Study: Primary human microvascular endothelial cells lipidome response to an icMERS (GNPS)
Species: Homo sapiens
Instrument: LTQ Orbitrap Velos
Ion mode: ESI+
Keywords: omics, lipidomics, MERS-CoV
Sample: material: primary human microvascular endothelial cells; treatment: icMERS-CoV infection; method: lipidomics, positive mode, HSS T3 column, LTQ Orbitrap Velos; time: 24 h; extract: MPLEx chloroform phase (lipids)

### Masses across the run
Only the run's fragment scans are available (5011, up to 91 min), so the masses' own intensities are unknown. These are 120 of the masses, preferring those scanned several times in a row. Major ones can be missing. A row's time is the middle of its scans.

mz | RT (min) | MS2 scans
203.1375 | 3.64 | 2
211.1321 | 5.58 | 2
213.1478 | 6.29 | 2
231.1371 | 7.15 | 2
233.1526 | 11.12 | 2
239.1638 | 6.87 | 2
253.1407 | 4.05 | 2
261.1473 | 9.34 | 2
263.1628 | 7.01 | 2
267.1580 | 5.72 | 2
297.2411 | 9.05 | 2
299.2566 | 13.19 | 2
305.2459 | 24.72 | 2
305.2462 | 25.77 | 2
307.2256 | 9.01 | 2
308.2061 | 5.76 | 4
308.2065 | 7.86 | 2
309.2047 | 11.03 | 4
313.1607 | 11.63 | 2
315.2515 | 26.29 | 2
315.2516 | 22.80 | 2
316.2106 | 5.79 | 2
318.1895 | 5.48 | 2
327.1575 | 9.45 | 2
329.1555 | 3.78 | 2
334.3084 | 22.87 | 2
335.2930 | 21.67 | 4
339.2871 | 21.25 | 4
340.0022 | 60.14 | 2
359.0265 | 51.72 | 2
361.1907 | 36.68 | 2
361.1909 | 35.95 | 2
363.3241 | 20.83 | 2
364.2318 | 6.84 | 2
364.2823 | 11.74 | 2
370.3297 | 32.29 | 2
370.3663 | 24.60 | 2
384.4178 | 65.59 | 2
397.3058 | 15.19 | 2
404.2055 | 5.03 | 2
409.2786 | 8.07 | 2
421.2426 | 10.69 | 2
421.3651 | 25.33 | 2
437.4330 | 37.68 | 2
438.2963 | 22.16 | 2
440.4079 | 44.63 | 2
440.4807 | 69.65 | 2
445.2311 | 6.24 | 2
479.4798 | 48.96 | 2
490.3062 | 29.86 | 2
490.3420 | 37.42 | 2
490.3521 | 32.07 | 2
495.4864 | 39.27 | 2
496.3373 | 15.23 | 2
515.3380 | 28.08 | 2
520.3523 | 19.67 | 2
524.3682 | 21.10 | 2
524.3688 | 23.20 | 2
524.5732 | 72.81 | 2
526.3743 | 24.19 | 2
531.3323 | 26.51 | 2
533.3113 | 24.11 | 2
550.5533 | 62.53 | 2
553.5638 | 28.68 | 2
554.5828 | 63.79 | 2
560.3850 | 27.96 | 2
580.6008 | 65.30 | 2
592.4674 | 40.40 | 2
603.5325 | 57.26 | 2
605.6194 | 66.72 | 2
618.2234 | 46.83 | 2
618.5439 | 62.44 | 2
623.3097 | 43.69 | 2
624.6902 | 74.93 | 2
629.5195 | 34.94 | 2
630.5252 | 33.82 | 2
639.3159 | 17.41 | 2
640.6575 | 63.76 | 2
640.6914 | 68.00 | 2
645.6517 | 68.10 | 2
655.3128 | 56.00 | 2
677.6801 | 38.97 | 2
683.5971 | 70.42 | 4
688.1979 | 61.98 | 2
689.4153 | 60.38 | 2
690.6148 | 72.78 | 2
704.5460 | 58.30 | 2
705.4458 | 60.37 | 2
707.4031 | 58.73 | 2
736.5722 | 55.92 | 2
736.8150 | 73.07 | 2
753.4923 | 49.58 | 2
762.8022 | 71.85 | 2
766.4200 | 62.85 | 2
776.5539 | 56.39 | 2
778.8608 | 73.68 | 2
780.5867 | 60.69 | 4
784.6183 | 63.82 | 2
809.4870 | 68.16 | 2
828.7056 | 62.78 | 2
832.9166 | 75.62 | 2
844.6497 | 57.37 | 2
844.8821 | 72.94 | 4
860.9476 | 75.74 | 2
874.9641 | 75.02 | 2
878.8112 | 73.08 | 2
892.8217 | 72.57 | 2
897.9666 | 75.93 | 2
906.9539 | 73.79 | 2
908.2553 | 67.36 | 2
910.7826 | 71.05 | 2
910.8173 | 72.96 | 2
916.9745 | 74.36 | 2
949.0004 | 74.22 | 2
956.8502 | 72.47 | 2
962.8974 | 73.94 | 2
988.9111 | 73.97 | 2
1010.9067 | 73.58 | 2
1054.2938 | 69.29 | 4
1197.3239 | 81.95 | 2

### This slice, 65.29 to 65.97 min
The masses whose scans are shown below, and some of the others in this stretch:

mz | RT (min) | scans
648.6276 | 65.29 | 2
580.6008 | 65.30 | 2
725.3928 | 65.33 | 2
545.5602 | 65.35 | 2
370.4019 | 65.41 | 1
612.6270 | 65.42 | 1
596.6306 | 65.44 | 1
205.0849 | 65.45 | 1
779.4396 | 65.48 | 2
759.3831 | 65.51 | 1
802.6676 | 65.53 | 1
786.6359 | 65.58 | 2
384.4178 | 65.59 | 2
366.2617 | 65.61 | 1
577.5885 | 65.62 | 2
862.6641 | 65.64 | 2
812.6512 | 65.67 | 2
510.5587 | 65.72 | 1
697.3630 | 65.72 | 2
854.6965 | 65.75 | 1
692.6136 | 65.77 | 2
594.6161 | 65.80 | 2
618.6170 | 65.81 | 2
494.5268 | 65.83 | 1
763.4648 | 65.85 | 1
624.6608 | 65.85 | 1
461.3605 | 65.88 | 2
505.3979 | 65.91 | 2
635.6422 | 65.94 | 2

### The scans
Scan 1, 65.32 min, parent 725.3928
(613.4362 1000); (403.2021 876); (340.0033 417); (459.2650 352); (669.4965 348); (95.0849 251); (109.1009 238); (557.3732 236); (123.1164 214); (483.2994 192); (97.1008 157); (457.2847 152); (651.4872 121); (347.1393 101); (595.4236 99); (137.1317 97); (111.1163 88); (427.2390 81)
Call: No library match. No formula scored well. Low-mass fragments fit 137.1317 C10H17+, 123.1164 C9H15+, 109.1009 C8H13+, 97.1008 C7H13+, 95.0849 C7H11+.

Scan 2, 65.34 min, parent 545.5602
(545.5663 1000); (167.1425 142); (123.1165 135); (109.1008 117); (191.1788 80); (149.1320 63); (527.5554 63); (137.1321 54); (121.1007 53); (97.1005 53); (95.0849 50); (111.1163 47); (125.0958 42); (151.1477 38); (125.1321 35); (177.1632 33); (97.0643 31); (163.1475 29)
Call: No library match. No formula scored well. Low-mass fragments fit 167.1425 C11H19O+, 149.1320 C11H17+, 137.1321 C10H17+, 123.1165 C9H15+, 109.1008 C8H13+.

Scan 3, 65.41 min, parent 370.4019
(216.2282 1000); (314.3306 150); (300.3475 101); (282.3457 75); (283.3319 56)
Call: Ion formula probably C24H52NO+. A better scan would help confirm this.

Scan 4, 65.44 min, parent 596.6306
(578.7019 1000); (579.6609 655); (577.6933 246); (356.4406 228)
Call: Ion formula probably C39H82NO2+. A better scan would help confirm this.

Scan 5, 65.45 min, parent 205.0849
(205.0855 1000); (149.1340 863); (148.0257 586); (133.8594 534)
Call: Ion formula probably C12H13O3+.

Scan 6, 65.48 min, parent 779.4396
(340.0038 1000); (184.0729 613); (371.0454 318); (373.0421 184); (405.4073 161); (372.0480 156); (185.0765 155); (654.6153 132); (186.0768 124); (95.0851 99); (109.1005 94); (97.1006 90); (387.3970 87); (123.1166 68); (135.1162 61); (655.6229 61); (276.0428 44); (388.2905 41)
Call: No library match. No formula scored well. Low-mass fragments fit 135.1162 C10H15+, 123.1166 C9H15+, 109.1005 C8H13+, 97.1006 C7H13+, 95.0851 C7H11+.

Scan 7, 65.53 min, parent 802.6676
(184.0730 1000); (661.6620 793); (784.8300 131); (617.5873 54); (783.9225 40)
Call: ether phosphatidylcholine; PC O-38:1; C46H92NO7P; [M+H]+.

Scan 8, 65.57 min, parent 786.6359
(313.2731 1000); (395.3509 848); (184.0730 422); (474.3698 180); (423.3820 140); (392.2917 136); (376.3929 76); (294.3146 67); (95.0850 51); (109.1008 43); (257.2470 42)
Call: Tentatively the lipid PE O-40:2 (C45H88NO7P, [M+H]+). Estimated probability 0.54.

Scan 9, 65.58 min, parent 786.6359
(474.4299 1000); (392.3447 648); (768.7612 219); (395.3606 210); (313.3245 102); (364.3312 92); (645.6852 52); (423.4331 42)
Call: The ion is C45H89NO7P+. A better scan would help confirm this.

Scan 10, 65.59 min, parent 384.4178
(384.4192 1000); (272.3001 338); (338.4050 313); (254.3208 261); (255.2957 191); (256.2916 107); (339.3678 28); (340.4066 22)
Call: Ion formula probably C25H54NO+. A better scan would help confirm this. Much of the strong signal is not assigned to this ion.

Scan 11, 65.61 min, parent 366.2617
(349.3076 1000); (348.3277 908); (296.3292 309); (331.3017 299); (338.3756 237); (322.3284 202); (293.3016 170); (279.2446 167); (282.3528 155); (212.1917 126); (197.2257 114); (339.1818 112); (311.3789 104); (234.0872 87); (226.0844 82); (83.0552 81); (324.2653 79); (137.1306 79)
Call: Ion formula probably C21H36NO4+.

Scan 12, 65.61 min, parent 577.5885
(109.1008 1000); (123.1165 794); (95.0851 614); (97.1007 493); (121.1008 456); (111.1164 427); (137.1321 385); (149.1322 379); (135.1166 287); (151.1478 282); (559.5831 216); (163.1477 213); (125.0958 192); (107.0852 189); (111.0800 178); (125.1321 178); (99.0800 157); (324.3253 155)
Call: Assigned product ions: 123.1165 C9H15+, 109.1008 C8H13+, 95.0851 C7H11+. C39H77O2+; most likely C39H76O2 as [M+H]+. No structure assigned. Estimated probability 0.80.

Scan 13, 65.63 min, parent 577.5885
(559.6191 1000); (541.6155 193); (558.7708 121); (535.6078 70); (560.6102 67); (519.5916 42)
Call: Ion formula probably C39H77O2+. A better scan would help confirm this.

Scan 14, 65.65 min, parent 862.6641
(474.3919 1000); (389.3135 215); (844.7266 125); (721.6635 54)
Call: The ion is C51H93NO7P+. Estimated probability 0.93. Likely class: Glycerophospholipids. A better scan would help confirm this.

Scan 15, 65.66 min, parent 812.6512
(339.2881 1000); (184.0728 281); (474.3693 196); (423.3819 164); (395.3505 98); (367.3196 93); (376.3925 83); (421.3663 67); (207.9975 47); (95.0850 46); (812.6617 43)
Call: C47H91NO7P+; most likely C47H90NO7P as [M+H]+. No structure assigned. Estimated probability 0.99.

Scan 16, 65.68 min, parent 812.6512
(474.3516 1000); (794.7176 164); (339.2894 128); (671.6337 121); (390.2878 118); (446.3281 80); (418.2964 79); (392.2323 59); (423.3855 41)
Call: The ion is C47H91NO7P+. A better scan would help confirm this.

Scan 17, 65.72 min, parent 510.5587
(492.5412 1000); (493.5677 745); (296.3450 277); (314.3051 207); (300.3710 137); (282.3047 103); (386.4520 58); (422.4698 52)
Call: The ion is C34H72NO+. A better scan would help confirm this.

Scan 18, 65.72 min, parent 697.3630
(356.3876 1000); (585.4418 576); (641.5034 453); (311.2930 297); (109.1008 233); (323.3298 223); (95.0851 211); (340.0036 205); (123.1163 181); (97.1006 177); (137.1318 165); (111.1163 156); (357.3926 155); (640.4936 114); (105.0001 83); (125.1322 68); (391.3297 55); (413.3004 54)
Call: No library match. No formula scored well. Low-mass fragments fit 137.1318 C10H17+, 123.1163 C9H15+, 109.1008 C8H13+, 97.1006 C7H13+, 95.0851 C7H11+.

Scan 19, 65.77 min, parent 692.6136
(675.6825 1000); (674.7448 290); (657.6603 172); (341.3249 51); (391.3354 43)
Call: Likely inorganic or metal-containing ion. Estimated probability 0.65.

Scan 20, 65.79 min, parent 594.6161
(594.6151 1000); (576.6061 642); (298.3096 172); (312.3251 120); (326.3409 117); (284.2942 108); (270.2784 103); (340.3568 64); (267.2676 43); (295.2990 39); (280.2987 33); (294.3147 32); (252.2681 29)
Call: C39H80NO2+; most likely C39H79NO2 as [M+H]+. No structure assigned. Estimated probability 0.88.

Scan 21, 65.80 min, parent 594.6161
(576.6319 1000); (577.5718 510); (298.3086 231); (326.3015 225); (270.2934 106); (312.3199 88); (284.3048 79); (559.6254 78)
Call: The ion is C39H80NO2+. A better scan would help confirm this.

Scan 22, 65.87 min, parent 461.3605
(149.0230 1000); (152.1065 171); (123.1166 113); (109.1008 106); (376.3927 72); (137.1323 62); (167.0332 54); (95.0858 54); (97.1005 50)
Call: Peaks explained: 167.0332 C8H7O4+, 149.0230 C8H5O3+, 137.1323 C10H17+, 123.1166 C9H15+, 109.1008 C8H13+, 95.0858 C7H11+. C29H49O4+; most likely C29H48O4 as [M+H]+. No structure assigned. Estimated probability 0.87.
Possible structures for C29H48O4 [M+H]+ (probability): 1-O-decyl 2-O-undecyl benzene-1,2-dicarboxylate, CCCCCCCCCCCOC(=O)c1ccccc1C(=O)OCCCCCCCCCC 0.19; 2-henicosoxycarbonylbenzoic acid, CCCCCCCCCCCCCCCCCCCCCOC(=O)c1ccccc1C(=O)O 0.07; 1-O-decyl 2-O-(9-methyldecyl) benzene-1,2-dicarboxylate, CCCCCCCCCCOC(=O)c1ccccc1C(=O)OCCCCCCCCC(C)C 0.03; other 0.71

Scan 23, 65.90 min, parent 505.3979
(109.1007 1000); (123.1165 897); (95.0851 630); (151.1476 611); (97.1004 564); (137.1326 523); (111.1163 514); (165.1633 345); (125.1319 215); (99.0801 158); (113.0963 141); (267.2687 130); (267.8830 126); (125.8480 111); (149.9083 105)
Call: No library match. No formula scored well. Low-mass fragments fit 151.1476 C11H19+, 123.1165 C9H15+, 109.1007 C8H13+, 97.1004 C7H13+, 95.0851 C7H11+.

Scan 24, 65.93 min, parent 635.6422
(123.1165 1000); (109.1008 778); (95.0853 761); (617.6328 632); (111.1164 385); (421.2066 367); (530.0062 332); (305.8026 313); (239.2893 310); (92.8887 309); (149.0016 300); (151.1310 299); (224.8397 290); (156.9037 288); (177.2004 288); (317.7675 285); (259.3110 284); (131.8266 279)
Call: Ion formula probably C41H83N2O2+. Another ion of the same compound would help confirm this.

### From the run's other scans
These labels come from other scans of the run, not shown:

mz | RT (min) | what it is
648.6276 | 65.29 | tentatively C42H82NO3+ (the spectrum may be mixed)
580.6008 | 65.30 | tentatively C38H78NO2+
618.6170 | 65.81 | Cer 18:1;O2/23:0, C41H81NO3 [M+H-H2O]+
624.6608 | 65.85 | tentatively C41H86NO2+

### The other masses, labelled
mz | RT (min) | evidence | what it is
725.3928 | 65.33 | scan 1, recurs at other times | unassigned (perhaps background, or a peak's tail)
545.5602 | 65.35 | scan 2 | unassigned
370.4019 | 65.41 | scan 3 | tentatively C24H52NO+
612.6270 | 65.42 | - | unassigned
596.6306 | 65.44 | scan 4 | tentatively C39H82NO2+
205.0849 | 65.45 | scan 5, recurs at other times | tentatively C12H13O3+ (perhaps background, or a peak's tail)
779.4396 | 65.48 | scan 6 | unassigned
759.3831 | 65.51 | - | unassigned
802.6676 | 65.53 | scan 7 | PC O-38:1, C46H92NO7P [M+H]+
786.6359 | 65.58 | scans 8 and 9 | tentatively PE O-40:2, C45H88NO7P [M+H]+
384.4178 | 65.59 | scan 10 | tentatively C25H54NO+ (the spectrum may be mixed)
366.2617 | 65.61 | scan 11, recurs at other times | tentatively C21H36NO4+ (perhaps background, or a peak's tail)
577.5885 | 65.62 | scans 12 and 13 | probably C39H76O2 [M+H]+
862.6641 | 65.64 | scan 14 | probably C51H93NO7P+
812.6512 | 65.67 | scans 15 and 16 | probably C47H90NO7P [M+H]+
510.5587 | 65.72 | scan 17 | probably C34H72NO+
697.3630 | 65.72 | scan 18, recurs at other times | unassigned (perhaps background, or a peak's tail)
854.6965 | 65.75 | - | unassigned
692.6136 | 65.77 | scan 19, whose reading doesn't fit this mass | unassigned
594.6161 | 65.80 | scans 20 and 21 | probably C39H79NO2 [M+H]+
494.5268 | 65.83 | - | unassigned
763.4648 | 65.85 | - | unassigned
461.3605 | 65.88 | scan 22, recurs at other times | probably C29H48O4 [M+H]+ (perhaps background, or a peak's tail)
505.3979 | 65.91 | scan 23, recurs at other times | unassigned (perhaps background, or a peak's tail)
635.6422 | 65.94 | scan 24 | tentatively C41H83N2O2+